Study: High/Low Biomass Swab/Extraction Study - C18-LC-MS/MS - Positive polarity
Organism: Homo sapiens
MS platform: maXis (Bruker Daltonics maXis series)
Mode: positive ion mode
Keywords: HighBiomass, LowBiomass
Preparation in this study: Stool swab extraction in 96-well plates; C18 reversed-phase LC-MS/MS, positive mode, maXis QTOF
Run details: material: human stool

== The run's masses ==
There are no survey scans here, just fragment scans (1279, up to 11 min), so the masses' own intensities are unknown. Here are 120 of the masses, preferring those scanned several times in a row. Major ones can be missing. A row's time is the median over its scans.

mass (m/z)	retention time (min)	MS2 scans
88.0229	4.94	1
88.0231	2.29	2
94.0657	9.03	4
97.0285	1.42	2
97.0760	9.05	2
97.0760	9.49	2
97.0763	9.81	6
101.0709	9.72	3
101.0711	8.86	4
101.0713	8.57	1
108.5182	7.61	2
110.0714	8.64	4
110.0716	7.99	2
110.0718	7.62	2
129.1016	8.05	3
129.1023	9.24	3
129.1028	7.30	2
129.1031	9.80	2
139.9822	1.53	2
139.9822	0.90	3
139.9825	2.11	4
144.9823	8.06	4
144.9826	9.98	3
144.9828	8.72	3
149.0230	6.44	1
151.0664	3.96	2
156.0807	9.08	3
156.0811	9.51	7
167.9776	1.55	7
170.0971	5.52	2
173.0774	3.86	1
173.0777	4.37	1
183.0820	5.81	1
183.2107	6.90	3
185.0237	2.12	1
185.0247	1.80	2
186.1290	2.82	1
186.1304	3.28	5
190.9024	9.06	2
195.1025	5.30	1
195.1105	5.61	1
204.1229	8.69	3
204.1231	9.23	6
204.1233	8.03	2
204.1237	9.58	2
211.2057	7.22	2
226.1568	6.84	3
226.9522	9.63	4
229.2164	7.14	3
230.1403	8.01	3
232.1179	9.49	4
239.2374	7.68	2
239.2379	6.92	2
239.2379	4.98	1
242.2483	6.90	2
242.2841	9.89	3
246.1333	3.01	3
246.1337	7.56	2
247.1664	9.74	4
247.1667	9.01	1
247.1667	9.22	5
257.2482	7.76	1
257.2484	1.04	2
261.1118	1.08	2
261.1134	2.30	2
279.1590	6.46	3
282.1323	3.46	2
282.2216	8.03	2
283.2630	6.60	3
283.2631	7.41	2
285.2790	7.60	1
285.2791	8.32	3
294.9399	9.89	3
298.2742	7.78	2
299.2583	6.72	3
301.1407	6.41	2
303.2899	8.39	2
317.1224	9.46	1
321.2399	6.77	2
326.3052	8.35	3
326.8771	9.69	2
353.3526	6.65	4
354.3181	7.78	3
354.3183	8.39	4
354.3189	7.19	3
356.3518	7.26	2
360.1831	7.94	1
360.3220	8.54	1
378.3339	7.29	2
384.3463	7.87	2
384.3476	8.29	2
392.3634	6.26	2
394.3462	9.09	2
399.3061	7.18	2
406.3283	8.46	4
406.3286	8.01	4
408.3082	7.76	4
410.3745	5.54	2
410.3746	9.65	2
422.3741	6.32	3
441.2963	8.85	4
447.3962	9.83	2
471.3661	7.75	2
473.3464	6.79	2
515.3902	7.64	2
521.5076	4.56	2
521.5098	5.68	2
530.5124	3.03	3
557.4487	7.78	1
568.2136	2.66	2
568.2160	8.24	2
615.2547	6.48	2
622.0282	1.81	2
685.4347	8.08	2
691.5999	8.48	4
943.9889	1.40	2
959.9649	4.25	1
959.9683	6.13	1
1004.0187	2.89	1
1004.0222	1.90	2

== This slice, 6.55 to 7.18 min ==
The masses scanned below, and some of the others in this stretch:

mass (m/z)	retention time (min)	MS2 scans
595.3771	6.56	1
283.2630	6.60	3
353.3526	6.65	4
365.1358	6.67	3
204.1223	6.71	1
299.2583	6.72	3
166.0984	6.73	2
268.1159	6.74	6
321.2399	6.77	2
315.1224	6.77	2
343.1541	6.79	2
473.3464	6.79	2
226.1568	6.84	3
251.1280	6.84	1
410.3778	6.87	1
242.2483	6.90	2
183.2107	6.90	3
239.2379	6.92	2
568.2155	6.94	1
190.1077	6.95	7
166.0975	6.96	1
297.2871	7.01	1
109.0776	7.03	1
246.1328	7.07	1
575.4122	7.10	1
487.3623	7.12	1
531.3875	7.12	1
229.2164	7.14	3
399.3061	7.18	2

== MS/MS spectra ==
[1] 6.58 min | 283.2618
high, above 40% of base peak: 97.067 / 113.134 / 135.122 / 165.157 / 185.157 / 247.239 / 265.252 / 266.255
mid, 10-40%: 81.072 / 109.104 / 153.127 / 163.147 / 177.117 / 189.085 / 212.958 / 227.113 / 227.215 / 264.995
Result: Best ion formula, uncertain: C18H35O2+. This scan alone may not settle the call. Much of the strong signal is not assigned to this ion.

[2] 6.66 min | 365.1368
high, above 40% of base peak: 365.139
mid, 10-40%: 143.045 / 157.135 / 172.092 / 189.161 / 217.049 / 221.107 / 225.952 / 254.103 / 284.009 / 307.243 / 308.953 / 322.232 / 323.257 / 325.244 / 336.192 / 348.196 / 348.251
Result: Ion formula C20H22NaO5+; adduct and structure open. This ion alone may not settle the call. Much of the strong signal is not assigned to this ion.

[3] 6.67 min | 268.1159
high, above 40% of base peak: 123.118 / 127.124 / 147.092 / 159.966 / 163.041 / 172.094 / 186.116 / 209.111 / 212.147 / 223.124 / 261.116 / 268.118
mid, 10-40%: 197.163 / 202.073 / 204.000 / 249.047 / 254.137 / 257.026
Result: No annotation.

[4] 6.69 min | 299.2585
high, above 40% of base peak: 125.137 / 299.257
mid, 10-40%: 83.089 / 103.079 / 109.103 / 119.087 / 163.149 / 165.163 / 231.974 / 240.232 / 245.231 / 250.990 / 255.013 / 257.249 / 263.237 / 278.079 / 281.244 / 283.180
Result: Peaks explained: 263.237 C18H31O+, 257.249 C16H33O2+, 165.163 C12H21+, 163.149 C12H19+, 119.087 C9H11+. Best ion formula, uncertain: C18H35O3+. Much of the strong signal is not assigned to this ion.

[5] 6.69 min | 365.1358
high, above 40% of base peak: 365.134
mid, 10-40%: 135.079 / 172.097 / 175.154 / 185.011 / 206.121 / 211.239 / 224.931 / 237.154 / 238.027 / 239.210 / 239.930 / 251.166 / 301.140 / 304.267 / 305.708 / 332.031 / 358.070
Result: Ion formula C20H22NaO5+; adduct and structure open. This ion alone may not settle the call. Much of the strong signal is not assigned to this ion.

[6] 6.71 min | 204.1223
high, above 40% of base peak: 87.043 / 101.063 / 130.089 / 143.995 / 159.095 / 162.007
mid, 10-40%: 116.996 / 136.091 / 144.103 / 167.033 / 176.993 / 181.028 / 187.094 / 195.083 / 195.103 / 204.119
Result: Losses from the precursor: NH3 to 187.094. By mass alone: 87.043 C4H7O2+.

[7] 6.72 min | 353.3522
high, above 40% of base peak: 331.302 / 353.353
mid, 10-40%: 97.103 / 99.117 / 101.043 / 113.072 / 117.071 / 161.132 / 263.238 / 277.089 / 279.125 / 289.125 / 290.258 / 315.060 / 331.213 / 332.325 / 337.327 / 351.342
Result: By mass alone: 117.071 C9H9+, 113.072 C5H9N2O+, 99.117 C7H15+, 97.103 C7H13+.

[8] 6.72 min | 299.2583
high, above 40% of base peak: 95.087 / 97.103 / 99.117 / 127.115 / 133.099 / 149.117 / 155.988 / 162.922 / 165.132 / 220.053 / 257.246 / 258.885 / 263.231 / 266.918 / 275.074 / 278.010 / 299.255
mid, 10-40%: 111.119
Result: Peaks explained: 257.246 C16H33O2+, 149.117 C7H17O3+, 97.103 C7H13+. Best ion formula, uncertain: C18H35O3+. Much of the strong signal is not assigned to this ion.

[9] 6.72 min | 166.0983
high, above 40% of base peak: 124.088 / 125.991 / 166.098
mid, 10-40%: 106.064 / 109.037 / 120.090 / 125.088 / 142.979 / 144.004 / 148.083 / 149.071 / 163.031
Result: Best ion formula, uncertain: C8H12N3O+. This scan alone may not settle the call.

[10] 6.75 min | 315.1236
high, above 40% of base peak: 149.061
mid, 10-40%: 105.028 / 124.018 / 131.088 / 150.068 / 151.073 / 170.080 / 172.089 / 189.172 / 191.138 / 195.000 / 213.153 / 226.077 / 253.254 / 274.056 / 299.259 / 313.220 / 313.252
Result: Best ion formula, uncertain: C18H19O5+. This scan alone may not settle the call. Much of the strong signal is not assigned to this ion.

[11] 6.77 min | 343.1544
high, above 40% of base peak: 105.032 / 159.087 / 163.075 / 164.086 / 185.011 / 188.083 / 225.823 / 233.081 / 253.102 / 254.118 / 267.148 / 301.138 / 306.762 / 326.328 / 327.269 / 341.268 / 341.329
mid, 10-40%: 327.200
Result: Assigned ions: 253.102 C20H13+, 233.081 C13H13O4+, 163.075 C10H11O2+. Best ion formula, uncertain: C20H23O5+. Much of the strong signal is not assigned to this ion.

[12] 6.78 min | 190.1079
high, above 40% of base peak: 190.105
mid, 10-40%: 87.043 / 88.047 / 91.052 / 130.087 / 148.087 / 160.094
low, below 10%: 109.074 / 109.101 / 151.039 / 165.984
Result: Losses from the precursor: C2H4O2 to 130.087. By mass alone: 130.087 C6H12NO2+, 87.043 C4H7O2+.

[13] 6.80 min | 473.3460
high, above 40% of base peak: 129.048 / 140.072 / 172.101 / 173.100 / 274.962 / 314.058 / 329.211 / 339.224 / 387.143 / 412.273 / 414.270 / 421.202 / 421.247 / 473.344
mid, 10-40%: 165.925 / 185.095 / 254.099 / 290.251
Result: Losses from the precursor: C3H9N to 414.270. By mass alone: 140.072 C7H10NO2+.

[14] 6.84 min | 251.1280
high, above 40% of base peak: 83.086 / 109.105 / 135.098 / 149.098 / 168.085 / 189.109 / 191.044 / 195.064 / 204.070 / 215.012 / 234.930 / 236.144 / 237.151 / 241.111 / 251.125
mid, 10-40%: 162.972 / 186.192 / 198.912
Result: Losses from the precursor: C4H8 to 195.064. By mass alone: 83.086 C6H11+.

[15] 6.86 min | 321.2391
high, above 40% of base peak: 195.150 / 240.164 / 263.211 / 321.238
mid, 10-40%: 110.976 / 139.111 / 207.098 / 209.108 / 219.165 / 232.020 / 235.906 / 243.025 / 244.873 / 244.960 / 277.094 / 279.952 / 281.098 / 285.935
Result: Ion formula C18H34NaO3+; adduct and structure open. This ion alone may not settle the call. Much of the strong signal is not assigned to this ion.

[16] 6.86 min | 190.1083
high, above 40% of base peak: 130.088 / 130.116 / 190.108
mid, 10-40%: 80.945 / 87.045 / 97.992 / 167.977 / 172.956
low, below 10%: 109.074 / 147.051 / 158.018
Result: Best ion formula, uncertain: C8H16NO4+.

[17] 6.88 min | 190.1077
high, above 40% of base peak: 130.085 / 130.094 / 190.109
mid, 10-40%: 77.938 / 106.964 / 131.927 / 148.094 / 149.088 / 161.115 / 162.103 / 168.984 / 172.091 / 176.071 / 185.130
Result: Best ion formula, uncertain: C8H16NO4+. This scan alone may not settle the call. Much of the strong signal is not assigned to this ion.

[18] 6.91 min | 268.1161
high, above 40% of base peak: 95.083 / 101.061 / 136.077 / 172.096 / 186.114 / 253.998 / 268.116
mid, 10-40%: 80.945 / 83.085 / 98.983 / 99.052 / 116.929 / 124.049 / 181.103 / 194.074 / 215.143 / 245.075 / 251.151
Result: By mass alone: 101.061 C5H9O2+, 83.085 C6H11+.

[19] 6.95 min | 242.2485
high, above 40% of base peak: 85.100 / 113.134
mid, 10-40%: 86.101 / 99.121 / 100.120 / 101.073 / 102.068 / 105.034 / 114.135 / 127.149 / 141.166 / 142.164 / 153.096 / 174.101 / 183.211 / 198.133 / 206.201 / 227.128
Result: Assigned product ions: 183.211 C13H27+, 127.149 C9H19+, 85.100 C6H13+. Best ion formula, uncertain: C15H32NO+. Much of the strong signal is not assigned to this ion.

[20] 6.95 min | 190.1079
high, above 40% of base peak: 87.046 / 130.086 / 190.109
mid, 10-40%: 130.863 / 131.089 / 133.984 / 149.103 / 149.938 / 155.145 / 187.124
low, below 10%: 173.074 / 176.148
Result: Best ion formula, uncertain: C8H16NO4+. This scan alone may not settle the call.

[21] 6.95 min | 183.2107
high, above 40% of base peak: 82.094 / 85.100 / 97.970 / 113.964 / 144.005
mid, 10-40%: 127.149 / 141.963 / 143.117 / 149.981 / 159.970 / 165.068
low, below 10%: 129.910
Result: Losses from the precursor: C4H8 to 127.149. By mass alone: 127.149 C9H19+, 85.100 C6H13+.

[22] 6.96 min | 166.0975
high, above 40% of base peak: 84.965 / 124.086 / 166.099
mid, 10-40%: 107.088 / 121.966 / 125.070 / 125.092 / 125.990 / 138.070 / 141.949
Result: Best ion formula, uncertain: C8H12N3O+. This scan alone may not settle the call.

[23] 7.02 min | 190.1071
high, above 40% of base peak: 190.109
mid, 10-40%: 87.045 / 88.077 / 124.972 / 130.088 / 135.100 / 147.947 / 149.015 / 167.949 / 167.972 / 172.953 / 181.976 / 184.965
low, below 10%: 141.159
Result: Best ion formula, uncertain: C8H16NO4+. This scan alone may not settle the call.

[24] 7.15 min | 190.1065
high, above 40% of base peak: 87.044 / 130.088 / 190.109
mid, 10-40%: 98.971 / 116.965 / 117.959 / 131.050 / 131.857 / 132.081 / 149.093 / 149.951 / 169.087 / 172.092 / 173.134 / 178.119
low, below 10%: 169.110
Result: Best ion formula, uncertain: C8H16NO4+. This scan alone may not settle the call. Much of the strong signal is not assigned to this ion.

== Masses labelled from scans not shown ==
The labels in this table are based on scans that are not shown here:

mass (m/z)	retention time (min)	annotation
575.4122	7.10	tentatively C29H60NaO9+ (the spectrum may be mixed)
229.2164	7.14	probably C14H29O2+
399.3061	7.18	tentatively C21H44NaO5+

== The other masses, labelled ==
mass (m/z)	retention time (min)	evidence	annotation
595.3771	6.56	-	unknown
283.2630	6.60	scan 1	tentatively C18H35O2+ (the spectrum may be mixed)
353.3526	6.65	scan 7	unknown
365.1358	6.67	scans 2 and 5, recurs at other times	probably C20H22NaO5+ (the spectrum may be mixed) (perhaps background, or a peak's tail)
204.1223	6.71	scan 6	unknown
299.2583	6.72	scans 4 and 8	tentatively C18H35O3+ (the spectrum may be mixed)
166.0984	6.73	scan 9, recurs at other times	tentatively C8H12N3O+ (perhaps background, or a peak's tail)
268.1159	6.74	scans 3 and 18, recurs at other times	unknown (perhaps background, or a peak's tail)
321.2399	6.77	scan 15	probably C18H34NaO3+ (the spectrum may be mixed)
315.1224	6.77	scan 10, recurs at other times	tentatively C18H19O5+ (the spectrum may be mixed) (perhaps background, or a peak's tail)
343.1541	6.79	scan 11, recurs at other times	tentatively C20H23O5+ (the spectrum may be mixed) (perhaps background, or a peak's tail)
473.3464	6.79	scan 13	unknown
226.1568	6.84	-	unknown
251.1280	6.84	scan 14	unknown
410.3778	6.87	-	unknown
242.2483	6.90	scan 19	tentatively C15H32NO+ (the spectrum may be mixed)
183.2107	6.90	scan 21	unknown
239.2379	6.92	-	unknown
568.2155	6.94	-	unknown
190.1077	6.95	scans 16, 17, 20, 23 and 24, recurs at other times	tentatively C8H16NO4+ (perhaps background, or a peak's tail)
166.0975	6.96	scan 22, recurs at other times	tentatively C8H12N3O+ (perhaps background, or a peak's tail)
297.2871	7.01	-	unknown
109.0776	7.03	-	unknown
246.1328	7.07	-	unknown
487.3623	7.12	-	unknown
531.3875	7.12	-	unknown